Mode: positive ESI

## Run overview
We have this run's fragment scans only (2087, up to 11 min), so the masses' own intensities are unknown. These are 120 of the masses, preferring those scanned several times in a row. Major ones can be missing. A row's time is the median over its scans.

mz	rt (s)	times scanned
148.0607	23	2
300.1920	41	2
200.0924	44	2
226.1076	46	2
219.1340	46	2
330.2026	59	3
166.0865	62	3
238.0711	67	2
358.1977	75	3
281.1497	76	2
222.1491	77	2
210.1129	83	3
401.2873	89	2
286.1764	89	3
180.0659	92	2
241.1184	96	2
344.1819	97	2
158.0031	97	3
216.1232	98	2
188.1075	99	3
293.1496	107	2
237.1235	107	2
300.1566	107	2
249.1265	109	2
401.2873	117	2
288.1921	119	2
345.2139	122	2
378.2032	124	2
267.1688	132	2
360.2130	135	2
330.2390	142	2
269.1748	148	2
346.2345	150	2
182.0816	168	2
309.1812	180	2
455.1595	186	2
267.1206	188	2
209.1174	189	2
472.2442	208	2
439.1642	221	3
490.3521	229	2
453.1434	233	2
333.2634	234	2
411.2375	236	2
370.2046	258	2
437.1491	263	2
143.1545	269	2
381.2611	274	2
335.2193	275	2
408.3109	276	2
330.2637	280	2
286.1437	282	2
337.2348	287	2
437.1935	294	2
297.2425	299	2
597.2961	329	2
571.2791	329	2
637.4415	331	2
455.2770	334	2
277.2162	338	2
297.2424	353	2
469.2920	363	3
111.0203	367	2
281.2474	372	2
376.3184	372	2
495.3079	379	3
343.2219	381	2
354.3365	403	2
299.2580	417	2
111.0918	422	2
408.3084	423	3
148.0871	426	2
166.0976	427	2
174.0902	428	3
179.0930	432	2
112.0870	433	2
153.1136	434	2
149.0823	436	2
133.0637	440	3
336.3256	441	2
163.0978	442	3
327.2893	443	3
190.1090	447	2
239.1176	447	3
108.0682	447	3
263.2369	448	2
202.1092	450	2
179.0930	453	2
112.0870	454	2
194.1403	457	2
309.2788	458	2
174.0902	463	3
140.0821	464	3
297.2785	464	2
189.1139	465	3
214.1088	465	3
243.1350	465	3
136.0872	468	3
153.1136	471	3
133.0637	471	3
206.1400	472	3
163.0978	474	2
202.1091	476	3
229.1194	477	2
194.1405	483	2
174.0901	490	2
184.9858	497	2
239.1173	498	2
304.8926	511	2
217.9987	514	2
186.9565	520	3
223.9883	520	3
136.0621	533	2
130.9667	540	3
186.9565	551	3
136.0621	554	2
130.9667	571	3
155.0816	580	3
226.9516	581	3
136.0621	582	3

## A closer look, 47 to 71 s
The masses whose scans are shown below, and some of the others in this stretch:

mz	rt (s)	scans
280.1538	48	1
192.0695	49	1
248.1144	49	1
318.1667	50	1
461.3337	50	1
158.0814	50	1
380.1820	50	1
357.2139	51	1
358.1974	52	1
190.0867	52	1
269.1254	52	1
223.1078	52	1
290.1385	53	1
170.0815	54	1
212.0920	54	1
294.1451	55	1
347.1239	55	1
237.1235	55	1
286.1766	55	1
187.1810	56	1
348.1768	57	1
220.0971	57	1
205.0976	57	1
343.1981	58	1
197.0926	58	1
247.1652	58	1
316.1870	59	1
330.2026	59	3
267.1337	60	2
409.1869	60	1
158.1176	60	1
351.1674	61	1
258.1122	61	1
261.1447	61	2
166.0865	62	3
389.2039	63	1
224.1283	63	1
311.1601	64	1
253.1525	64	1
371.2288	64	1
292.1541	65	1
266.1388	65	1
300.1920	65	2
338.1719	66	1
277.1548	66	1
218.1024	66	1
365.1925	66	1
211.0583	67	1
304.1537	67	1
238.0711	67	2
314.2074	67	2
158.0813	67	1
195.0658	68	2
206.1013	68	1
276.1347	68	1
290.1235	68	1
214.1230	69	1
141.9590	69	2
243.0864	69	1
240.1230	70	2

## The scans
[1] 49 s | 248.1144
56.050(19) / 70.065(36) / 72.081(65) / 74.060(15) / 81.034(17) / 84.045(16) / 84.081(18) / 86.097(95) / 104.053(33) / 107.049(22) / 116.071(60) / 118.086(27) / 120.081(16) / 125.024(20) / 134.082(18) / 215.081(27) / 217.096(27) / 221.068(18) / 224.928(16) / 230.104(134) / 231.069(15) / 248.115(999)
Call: Tentative composition C11H14N5O2+.
Peak assignments:
- 248.115 precursor
- 230.104 C11H12N5O+ (loss of H2O)
- 217.096 C10H11N5O+•
- 215.081 C10H9N5O+•
- 120.081 C8H10N+
- 116.071 C5H10NO2+
- 107.049 C7H7O+
- 84.081 C5H10N+
- 84.045 C4H6NO+
- 81.034 C5H5O+
- 74.060 C3H8NO+
- 72.081 C4H10N+
- 70.065 C4H8N+
- 56.050 C3H6N+

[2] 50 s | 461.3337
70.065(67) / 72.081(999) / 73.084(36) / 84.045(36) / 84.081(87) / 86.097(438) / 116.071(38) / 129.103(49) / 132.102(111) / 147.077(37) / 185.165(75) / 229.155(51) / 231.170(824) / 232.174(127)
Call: Composition C22H45N4O6+; not identified further. Class: Carboxylic acids and derivatives.
Peak assignments:
- 231.170 C11H23N2O3+
- 229.155 C11H21N2O3+
- 185.165 C10H21N2O+
- 132.102 C6H14NO2+
- 129.103 C6H13N2O+
- 86.097 C5H12N+
- 84.081 C5H10N+
- 72.081 C4H10N+
- 70.065 C4H8N+

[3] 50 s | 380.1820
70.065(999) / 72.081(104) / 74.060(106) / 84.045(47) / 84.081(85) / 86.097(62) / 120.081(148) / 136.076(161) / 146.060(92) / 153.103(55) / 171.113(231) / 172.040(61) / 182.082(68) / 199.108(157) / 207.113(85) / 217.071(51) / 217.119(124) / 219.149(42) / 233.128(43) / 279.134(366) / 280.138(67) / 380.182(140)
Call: Tentatively Thr-Pro-Tyr, CC(O)C(N)C(=O)N1CCCC1C(=O)NC(Cc1ccc(O)cc1)C(=O)O or a related isomer (C18H25N3O6, [M+H]+).
Peak assignments:
- 380.182 precursor
- 279.134 C14H19N2O4+
- 233.128 C13H17N2O2+
- 219.149 C13H19N2O+
- 217.119 C9H17N2O4+
- 217.071 C9H13O6+
- 207.113 C11H15N2O2+
- 199.108 C9H15N2O3+
- 182.082 C9H12NO3+
- 172.040 C10H6NO2+
- 171.113 C8H15N2O2+
- 153.103 C8H13N2O+
- 146.060 C9H8NO+
- 136.076 C8H10NO+
- 120.081 C8H10N+
- 86.097 C5H12N+
- 84.081 C5H10N+
- 84.045 C4H6NO+
- 74.060 C3H8NO+
- 72.081 C4H10N+
- 70.065 C4H8N+

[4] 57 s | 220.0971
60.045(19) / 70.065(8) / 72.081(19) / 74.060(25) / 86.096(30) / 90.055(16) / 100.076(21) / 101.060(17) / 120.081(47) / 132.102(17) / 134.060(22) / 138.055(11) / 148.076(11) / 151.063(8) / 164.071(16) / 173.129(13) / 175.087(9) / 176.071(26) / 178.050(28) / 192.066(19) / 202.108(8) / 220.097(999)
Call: Tentative composition C12H14NO3+.
Peak assignments:
- 220.097 precursor
- 192.066 C10H10NO3+ (loss of C2H4)
- 178.050 C9H8NO3+ (loss of C3H6)
- 176.071 C10H10NO2+ (loss of C2H4O)
- 164.071 C9H10NO2+ (loss of C3H4O)
- 151.063 C8H9NO2+•
- 148.076 C9H10NO+ (loss of C3H4O2)
- 138.055 C7H8NO2+ (loss of C5H6O)
- 134.060 C8H8NO+ (loss of C4H6O2)
- 120.081 C8H10N+
- 101.060 C5H9O2+
- 100.076 C5H10NO+
- 90.055 C3H8NO2+
- 74.060 C3H8NO+
- 72.081 C4H10N+
- 70.065 C4H8N+
- 60.045 C2H6NO+

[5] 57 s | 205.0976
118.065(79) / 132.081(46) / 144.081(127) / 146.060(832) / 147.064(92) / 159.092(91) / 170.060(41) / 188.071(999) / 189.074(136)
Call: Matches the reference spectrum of Tryptophan. Formula C11H12N2O2, ion [M+H]+, structure NC(Cc1c[nH]c2ccccc12)C(=O)O. Alternative with the same formula: O=C(O)CNCc1c[nH]c2ccccc12.
Peak assignments:
- 188.071 C11H10NO2+ (loss of NH3)
- 170.060 C11H8NO+ (loss of H2O + NH3)
- 159.092 C10H11N2+ (loss of CH2O2)
- 146.060 C9H8NO+ (loss of C2H5NO)
- 144.081 C10H10N+ (loss of CH3NO2)
- 132.081 C9H10N+ (loss of C2H3NO2)
- 118.065 C8H8N+ (loss of C3H5NO2)

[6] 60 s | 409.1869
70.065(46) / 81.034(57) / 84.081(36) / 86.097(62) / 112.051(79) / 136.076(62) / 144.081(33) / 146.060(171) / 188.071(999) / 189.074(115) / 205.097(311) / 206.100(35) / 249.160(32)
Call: Comes out with scan 5, and together they fit one molecule, C11H12N2O2, as [M+H]+ there and [2M+H]+ here. The ion is then C22H25N4O4+.
Peak assignments:
- 205.097 C11H13N2O2+
- 188.071 C11H10NO2+
- 146.060 C9H8NO+
- 136.076 C8H10NO+
- 112.051 C4H6N3O+
- 86.097 C5H12N+
- 81.034 C5H5O+
- 70.065 C4H8N+

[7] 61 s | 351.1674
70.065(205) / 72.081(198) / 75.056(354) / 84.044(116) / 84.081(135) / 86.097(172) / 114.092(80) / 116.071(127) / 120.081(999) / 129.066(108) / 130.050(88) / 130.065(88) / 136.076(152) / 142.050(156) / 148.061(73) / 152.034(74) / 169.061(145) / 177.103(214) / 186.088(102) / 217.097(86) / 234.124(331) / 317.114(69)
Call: Tentatively Asn-Phe-Ala, CC(NC(=O)C(Cc1ccccc1)NC(=O)C(N)CC(N)=O)C(=O)O or a related isomer (C16H22N4O5, [M+H]+).
Peak assignments:
- 234.124 C12H16N3O2+
- 217.097 C12H13N2O2+
- 186.088 C7H12N3O3+
- 177.103 C10H13N2O+
- 169.061 C7H9N2O3+
- 152.034 C7H6NO3+
- 148.061 C5H10NO4+
- 142.050 C6H8NO3+
- 136.076 C8H10NO+
- 130.065 C9H8N+
- 130.050 C5H8NO3+
- 129.066 C5H9N2O2+
- 120.081 C8H10N+
- 116.071 C5H10NO2+
- 114.092 C6H12NO+
- 86.097 C5H12N+
- 84.081 C5H10N+
- 84.044 C4H6NO+
- 75.056 C2H7N2O+
- 72.081 C4H10N+
- 70.065 C4H8N+
Chance of each structure for C16H22N4O5 [M+H]+:
- 0.12 Asn-Phe-Ala, CC(NC(=O)C(Cc1ccccc1)NC(=O)C(N)CC(N)=O)C(=O)O
- 0.88 not listed

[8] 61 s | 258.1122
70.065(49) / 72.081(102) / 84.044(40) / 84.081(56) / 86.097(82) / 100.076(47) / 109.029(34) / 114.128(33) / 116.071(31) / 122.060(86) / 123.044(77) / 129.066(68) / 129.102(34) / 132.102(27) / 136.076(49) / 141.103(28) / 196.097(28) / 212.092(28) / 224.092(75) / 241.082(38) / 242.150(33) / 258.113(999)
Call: Tentative composition C15H16NO3+.
Peak assignments:
- 258.113 precursor
- 136.076 C8H10NO+
- 123.044 C7H7O2+
- 122.060 C7H8NO+
- 116.071 C5H10NO2+
- 109.029 C6H5O2+
- 100.076 C5H10NO+
- 84.081 C5H10N+
- 84.044 C4H6NO+
- 72.081 C4H10N+
- 70.065 C4H8N+

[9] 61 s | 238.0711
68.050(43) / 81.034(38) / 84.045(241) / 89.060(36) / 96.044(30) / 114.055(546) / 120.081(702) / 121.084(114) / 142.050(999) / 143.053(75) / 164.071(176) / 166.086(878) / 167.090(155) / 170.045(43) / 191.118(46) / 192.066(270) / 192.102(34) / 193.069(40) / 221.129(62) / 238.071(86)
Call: Tentatively O=C(CN1C(=O)CCC1C(=O)O)c1ccco1 (C11H11NO5, [M+H]+). Class: Carboxylic acids and derivatives.
Peak assignments:
- 238.071 precursor
- 192.066 C10H10NO3+ (loss of CH2O2)
- 170.045 C7H8NO4+ (loss of C4H4O)
- 166.086 C9H12NO2+ (loss of C2O3)
- 164.071 C9H10NO2+ (loss of C2H2O3)
- 142.050 C6H8NO3+ (loss of C5H4O2)
- 120.081 C8H10N+
- 114.055 C5H8NO2+
- 84.045 C4H6NO+
- 68.050 C4H6N+
Chance of each structure for C11H11NO5 [M+H]+:
- 0.68 O=C(CN1C(=O)CCC1C(=O)O)c1ccco1
- 0.32 not listed

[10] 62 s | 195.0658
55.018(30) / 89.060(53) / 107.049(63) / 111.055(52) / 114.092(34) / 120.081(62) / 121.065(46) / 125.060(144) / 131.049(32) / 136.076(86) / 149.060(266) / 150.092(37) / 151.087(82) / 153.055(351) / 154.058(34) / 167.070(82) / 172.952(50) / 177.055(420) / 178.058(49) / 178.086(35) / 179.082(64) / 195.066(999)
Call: Formula candidates: C10H11O4+, score 0.89. Top candidate: [M+H]+ of C10H10O4. Under C10H11O4+: fragment formulas: 177.055 C10H9O3+, 167.070 C9H11O3+, 153.055 C8H9O3+, 149.060 C9H9O2+, 131.049 C9H7O+, 125.060 C7H9O2+, 121.065 C8H9O+, 107.049 C7H7O+, 55.018 C3H3O+. Neutral losses: H2O to 177.055, CO to 167.070, C2H2O to 153.055, CH2O2 to 149.060.

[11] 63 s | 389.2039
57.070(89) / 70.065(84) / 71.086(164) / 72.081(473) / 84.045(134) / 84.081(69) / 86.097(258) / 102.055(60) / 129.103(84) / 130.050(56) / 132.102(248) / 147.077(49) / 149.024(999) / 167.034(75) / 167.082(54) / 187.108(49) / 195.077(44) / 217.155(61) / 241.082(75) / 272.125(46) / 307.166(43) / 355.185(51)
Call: C16H29N4O7+; most likely C16H28N4O7 as [M+H]+. No structure assigned.
Peak assignments:
- 272.125 C11H18N3O5+
- 241.082 C10H13N2O5+
- 217.155 C10H21N2O3+
- 195.077 C9H11N2O3+
- 187.108 C8H15N2O3+
- 167.082 C8H11N2O2+
- 167.034 C8H7O4+
- 149.024 C8H5O3+
- 147.077 C5H11N2O3+
- 132.102 C6H14NO2+
- 130.050 C5H8NO3+
- 129.103 C6H13N2O+
- 102.055 C4H8NO2+
- 86.097 C5H12N+
- 84.081 C5H10N+
- 84.045 C4H6NO+
- 72.081 C4H10N+
- 71.086 C5H11+
- 70.065 C4H8N+
- 57.070 C4H9+

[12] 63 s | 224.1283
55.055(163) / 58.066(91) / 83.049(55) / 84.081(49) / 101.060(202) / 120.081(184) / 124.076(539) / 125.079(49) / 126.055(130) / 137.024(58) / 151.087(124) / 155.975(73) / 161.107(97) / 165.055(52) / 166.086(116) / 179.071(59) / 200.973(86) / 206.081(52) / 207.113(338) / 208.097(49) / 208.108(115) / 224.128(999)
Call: Tentative composition C12H18NO3+. This scan alone may not settle the call.
Peak assignments:
- 224.128 precursor
- 208.097 C11H14NO3+ (loss of CH4)
- 179.071 C10H11O3+ (loss of C2H7N)
- 166.086 C9H12NO2+ (loss of C3H6O)
- 165.055 C9H9O3+ (loss of C3H9N)
- 137.024 C7H5O3+ (loss of C5H13N)
- 126.055 C6H8NO2+ (loss of C6H10O)
- 124.076 C7H10NO+
- 120.081 C8H10N+
- 101.060 C5H9O2+
- 84.081 C5H10N+
- 83.049 C5H7O+
- 58.066 C3H8N+
- 55.055 C4H7+

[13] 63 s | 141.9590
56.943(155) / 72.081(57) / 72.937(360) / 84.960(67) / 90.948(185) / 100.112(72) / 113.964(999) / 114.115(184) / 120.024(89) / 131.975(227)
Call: Likely inorganic or metal-containing ion.

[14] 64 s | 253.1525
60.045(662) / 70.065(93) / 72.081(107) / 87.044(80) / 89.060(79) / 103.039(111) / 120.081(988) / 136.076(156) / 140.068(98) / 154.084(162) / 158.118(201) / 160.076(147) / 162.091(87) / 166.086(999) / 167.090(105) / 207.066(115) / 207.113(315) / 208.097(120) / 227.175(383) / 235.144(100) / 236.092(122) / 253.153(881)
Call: C11H22N2NaO3+; most likely C11H22N2O3 as [M+Na]+. No structure assigned. Class: Carboxylic acids and derivatives.
Peak assignments:
- 253.153 precursor
- 166.086 C9H12NO2+
- 162.091 C10H12NO+
- 158.118 C8H16NO2+ (loss of C3H6NNaO)
- 154.084 C6H13NNaO2+ (loss of C5H9NO)
- 140.068 C5H11NNaO2+
- 136.076 C8H10NO+
- 120.081 C8H10N+
- 103.039 C4H7O3+
- 87.044 C4H7O2+
- 72.081 C4H10N+
- 70.065 C4H8N+
- 60.045 C2H6NO+
Chance of each structure for C11H22N2O3 [M+Na]+:
- 0.04 ValylIsoleucine, CCC(C)C(NC(=O)C(N)C(C)C)C(=O)O
- 0.04 Valylleucine, CC(C)CC(NC(=O)C(N)C(C)C)C(=O)O
- 0.03 H-Ile-Val-OH, CCC(C)C(N)C(=O)NC(C(=O)O)C(C)C
- 0.03 Leucylvaline, CC(C)CC(N)C(=O)NC(C(=O)O)C(C)C
- 0.86 not listed

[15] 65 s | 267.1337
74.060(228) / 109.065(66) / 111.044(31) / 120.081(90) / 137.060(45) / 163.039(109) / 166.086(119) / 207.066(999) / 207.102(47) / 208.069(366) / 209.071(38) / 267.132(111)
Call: Tentatively H-Thr-Phe-OH, CC(O)C(N)C(=O)NC(Cc1ccccc1)C(=O)O or a related isomer (C13H18N2O4, [M+H]+). Class: Carboxylic acids and derivatives.
Peak assignments:
- 267.132 precursor
- 207.102 C12H15O3+ (loss of CH4N2O)
- 207.066 C11H11O4+ (loss of C2H8N2)
- 166.086 C9H12NO2+
- 163.039 C9H7O3+
- 137.060 C8H9O2+
- 120.081 C8H10N+
- 109.065 C7H9O+
- 74.060 C3H8NO+

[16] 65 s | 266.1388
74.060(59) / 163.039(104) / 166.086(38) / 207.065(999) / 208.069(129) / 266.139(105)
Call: C14H20NO4+; most likely C14H20NO4 as [M]+. No structure assigned.
Peak assignments:
- 266.139 precursor
- 207.065 C11H11O4+ (loss of C3H9N)
- 163.039 C9H7O3+
- 74.060 C3H8NO+
Chance of each structure for C14H20NO4 [M]+:
- 0.32 Caffeoylcholine, C[N+](C)(C)CCOC(=O)C=Cc1ccc(O)c(O)c1
- 0.68 not listed

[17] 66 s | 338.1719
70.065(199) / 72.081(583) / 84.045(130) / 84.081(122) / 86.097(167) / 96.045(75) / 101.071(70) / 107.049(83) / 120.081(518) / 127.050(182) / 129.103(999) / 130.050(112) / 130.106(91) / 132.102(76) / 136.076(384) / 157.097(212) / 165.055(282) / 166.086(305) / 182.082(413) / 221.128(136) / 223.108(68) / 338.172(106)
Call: C16H24N3O5+; most likely C16H23N3O5 as [M+H]+. No structure assigned.
Peak assignments:
- 338.172 precursor
- 223.108 C11H15N2O3+
- 221.128 C12H17N2O2+
- 182.082 C9H12NO3+
- 166.086 C9H12NO2+
- 165.055 C9H9O3+
- 157.097 C7H13N2O2+
- 136.076 C8H10NO+
- 132.102 C6H14NO2+
- 130.050 C5H8NO3+
- 129.103 C6H13N2O+
- 127.050 C5H7N2O2+
- 120.081 C8H10N+
- 107.049 C7H7O+
- 101.071 C4H9N2O+
- 96.045 C5H6NO+
- 86.097 C5H12N+
- 84.081 C5H10N+
- 84.045 C4H6NO+
- 72.081 C4H10N+
- 70.065 C4H8N+

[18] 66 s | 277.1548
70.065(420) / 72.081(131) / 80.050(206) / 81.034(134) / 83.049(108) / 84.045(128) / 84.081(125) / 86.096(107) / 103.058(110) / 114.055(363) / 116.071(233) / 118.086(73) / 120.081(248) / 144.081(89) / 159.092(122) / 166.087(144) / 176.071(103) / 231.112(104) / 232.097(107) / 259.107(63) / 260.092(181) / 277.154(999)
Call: Tentative composition C15H21N2O3+. This scan alone may not settle the call.
Peak assignments:
- 277.154 precursor
- 232.097 C13H14NO3+ (loss of C2H7N)
- 231.112 C13H15N2O2+ (loss of C2H6O)
- 176.071 C10H10NO2+
- 166.087 C9H12NO2+
- 159.092 C10H11N2+
- 144.081 C10H10N+
- 120.081 C8H10N+
- 118.086 C5H12NO2+
- 116.071 C5H10NO2+
- 114.055 C5H8NO2+
- 86.096 C5H12N+
- 84.081 C5H10N+
- 84.045 C4H6NO+
- 83.049 C5H7O+
- 81.034 C5H5O+
- 80.050 C5H6N+
- 72.081 C4H10N+
- 70.065 C4H8N+

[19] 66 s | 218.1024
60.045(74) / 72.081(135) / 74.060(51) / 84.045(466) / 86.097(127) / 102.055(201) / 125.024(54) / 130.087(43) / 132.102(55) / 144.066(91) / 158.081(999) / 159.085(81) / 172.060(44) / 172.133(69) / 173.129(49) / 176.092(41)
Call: Tentatively 4-acetamido-5-ethoxy-5-oxopentanoic acid, CCOC(=O)C(CCC(=O)O)NC(C)=O (C9H15NO5, [M+H]+). Class: Carboxylic acids and derivatives.
Peak assignments:
- 176.092 C7H14NO4+ (loss of C2H2O)
- 172.060 C7H10NO4+ (loss of C2H6O)
- 158.081 C7H12NO3+ (loss of C2H4O2)
- 144.066 C6H10NO3+ (loss of C3H6O2)
- 132.102 C6H14NO2+ (loss of C3H2O3)
- 130.087 C6H12NO2+ (loss of C3H4O3)
- 125.024 C6H5O3+
- 102.055 C4H8NO2+
- 86.097 C5H12N+
- 84.045 C4H6NO+
- 74.060 C3H8NO+
- 72.081 C4H10N+
- 60.045 C2H6NO+
Chance of each structure for C9H15NO5 [M+H]+:
- 0.61 4-acetamido-5-ethoxy-5-oxopentanoic acid, CCOC(=O)C(CCC(=O)O)NC(C)=O
- 0.04 2-(butanoylamino)pentanedioic acid, CCCC(=O)NC(CCC(=O)O)C(=O)O
- 0.04 2-acetamido-5-ethoxy-5-oxopentanoic acid, CCOC(=O)CCC(NC(C)=O)C(=O)O
- 0.31 not listed

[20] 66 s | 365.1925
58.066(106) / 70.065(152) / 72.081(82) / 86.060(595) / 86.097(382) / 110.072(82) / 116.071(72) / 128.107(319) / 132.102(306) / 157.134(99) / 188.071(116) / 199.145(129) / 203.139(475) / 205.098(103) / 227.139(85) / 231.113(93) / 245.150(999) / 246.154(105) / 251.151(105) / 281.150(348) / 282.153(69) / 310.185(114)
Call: C15H29N2O8+; most likely C15H28N2O8 as [M+H]+. No structure assigned.
Peak assignments:
- 281.150 C14H21N2O4+
- 245.150 C11H21N2O4+
- 231.113 C13H15N2O2+
- 227.139 C11H19N2O3+
- 203.139 C9H19N2O3+
- 199.145 C10H19N2O2+
- 188.071 C11H10NO2+
- 157.134 C8H17N2O+
- 132.102 C6H14NO2+
- 128.107 C7H14NO+
- 116.071 C5H10NO2+
- 86.097 C5H12N+
- 86.060 C4H8NO+
- 72.081 C4H10N+
- 70.065 C4H8N+
- 58.066 C3H8N+

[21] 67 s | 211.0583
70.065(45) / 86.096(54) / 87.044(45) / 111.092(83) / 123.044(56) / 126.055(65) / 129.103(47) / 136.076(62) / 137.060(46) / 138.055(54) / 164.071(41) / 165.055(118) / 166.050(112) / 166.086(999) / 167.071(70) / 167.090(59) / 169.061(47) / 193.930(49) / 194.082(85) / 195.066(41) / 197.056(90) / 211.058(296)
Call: Fragments with one fitting formula: 138.055 C7H8NO2+, 123.044 C7H7O2+.

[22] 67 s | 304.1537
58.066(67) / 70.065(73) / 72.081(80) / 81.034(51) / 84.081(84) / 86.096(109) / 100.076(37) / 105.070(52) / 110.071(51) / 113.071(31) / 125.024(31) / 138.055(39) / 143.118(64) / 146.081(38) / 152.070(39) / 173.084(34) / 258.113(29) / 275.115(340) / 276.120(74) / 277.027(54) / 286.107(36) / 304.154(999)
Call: Tentative composition C17H22NO4+. This scan alone may not settle the call.
Peak assignments:
- 304.154 precursor
- 275.115 C15H17NO4+•
- 258.113 C15H16NO3+ (loss of C2H6O)
- 152.070 C8H10NO2+
- 146.081 C6H12NO3+
- 138.055 C7H8NO2+
- 125.024 C6H5O3+
- 105.070 C8H9+
- 100.076 C5H10NO+
- 86.096 C5H12N+
- 84.081 C5H10N+
- 81.034 C5H5O+
- 72.081 C4H10N+
- 70.065 C4H8N+
- 58.066 C3H8N+

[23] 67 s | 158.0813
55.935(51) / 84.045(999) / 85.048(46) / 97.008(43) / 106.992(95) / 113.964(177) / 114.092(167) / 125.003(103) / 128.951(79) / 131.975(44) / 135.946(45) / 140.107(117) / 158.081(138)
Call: Tentative composition C7H12NO3+. May be an in-source fragment.
Peak assignments:
- 158.081 precursor
- 114.092 C6H12NO+ (loss of CO2)
- 84.045 C4H6NO+ (loss of C3H6O2)

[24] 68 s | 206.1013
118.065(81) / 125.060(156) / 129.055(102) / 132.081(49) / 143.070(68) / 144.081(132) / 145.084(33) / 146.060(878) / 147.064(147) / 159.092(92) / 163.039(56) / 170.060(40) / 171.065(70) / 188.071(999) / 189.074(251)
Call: C8H16NO5+; most likely C8H12O5 as [M+NH4]+. No structure assigned. Much of the strong signal is not assigned to this ion.

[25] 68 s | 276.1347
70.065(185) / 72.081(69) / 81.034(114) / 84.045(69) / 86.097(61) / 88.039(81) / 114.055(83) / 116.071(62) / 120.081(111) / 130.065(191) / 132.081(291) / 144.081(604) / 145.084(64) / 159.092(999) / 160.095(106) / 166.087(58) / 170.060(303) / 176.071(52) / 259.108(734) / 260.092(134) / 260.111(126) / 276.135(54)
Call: [M+H]+ of C14H17N3O3; probably tryptophylalanine, CC(NC(=O)C(N)Cc1c[nH]c2ccccc12)C(=O)O or a near isomer. Class: Carboxylic acids and derivatives.
Peak assignments:
- 276.135 precursor
- 259.108 C14H15N2O3+ (loss of NH3)
- 176.071 C10H10NO2+
- 170.060 C11H8NO+
- 166.087 C9H12NO2+
- 159.092 C10H11N2+
- 144.081 C10H10N+
- 132.081 C9H10N+
- 130.065 C9H8N+
- 120.081 C8H10N+
- 116.071 C5H10NO2+
- 114.055 C5H8NO2+
- 88.039 C3H6NO2+
- 86.097 C5H12N+
- 84.045 C4H6NO+
- 81.034 C5H5O+
- 72.081 C4H10N+
- 70.065 C4H8N+

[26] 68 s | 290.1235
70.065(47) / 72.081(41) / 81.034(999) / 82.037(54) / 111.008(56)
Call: Tentative composition C12H20NO7+.
Peak assignments:
- 111.008 C5H3O3+
- 81.034 C5H5O+
- 72.081 C4H10N+
- 70.065 C4H8N+

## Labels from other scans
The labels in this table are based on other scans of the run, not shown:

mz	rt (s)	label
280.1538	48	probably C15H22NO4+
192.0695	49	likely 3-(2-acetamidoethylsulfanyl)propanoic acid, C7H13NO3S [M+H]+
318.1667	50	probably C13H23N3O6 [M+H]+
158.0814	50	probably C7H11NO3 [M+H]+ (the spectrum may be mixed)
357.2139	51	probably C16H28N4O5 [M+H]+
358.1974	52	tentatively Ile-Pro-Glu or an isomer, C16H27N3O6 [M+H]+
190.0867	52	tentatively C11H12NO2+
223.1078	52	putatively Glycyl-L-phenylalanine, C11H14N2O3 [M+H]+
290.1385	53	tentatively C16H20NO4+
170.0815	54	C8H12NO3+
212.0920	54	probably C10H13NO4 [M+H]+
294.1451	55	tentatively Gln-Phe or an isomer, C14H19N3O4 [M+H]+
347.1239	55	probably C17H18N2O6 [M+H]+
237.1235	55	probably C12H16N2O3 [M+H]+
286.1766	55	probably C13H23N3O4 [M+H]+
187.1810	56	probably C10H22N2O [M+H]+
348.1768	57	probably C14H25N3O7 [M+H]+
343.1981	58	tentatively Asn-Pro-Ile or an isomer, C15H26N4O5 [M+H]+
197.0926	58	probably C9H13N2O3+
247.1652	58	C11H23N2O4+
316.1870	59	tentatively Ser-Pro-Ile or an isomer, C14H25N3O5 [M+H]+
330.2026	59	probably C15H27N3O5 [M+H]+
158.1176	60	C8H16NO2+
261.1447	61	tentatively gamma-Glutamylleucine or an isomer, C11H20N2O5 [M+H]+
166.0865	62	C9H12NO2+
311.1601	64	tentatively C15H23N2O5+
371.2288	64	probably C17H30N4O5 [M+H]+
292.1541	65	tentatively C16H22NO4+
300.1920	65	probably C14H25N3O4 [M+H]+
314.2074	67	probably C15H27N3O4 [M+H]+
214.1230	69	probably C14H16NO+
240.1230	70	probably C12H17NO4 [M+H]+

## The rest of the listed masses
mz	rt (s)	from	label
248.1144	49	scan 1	tentatively C11H14N5O2+
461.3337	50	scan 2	C22H45N4O6+
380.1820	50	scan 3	tentatively Thr-Pro-Tyr or an isomer, C18H25N3O6 [M+H]+
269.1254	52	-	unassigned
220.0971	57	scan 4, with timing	probably [M+H-NH3]+ of the molecule that gives 237.1235 (C12H16N2O3)
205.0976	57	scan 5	putatively Tryptophan or an isomer, C11H12N2O2 [M+H]+
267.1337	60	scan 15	tentatively H-Thr-Phe-OH or an isomer, C13H18N2O4 [M+H]+
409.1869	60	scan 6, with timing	probably [2M+H]+ of the molecule that gives 205.0976 (putatively Tryptophan or an isomer)
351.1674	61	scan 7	tentatively Asn-Phe-Ala or an isomer, C16H22N4O5 [M+H]+
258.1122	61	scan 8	tentatively C15H16NO3+
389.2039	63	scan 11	probably C16H28N4O7 [M+H]+
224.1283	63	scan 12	tentatively C12H18NO3+
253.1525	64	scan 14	probably C11H22N2O3 [M+Na]+
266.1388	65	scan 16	probably C14H20NO4 [M]+
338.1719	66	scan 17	probably C16H23N3O5 [M+H]+
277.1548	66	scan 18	tentatively C15H21N2O3+
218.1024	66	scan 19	tentatively 4-acetamido-5-ethoxy-5-oxopentanoic acid, C9H15NO5 [M+H]+
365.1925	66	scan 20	probably C15H28N2O8 [M+H]+
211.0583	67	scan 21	unassigned
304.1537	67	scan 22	tentatively C17H22NO4+
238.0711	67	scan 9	tentatively O=C(CN1C(=O)CCC1C(=O)O)c1ccco1, C11H11NO5 [M+H]+
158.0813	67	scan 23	tentatively C7H12NO3+
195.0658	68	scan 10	unassigned
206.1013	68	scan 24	probably C8H12O5 [M+NH4]+ (the spectrum may be mixed)
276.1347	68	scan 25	likely tryptophylalanine or an isomer, C14H17N3O3 [M+H]+
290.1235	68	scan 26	tentatively C12H20NO7+
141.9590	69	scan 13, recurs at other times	probably an inorganic or metal-containing ion (perhaps background, or a peak's tail)
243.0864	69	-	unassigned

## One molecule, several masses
- At 55 s, 2 masses probably come from one molecule, C12H16N2O3: 237.1235 [M+H]+ and 220.0971 [M+H-NH3]+.
- At 57 s, 2 masses probably come from one molecule, putatively Tryptophan or an isomer (C11H12N2O2): 205.0976 [M+H]+ and 409.1869 [2M+H]+.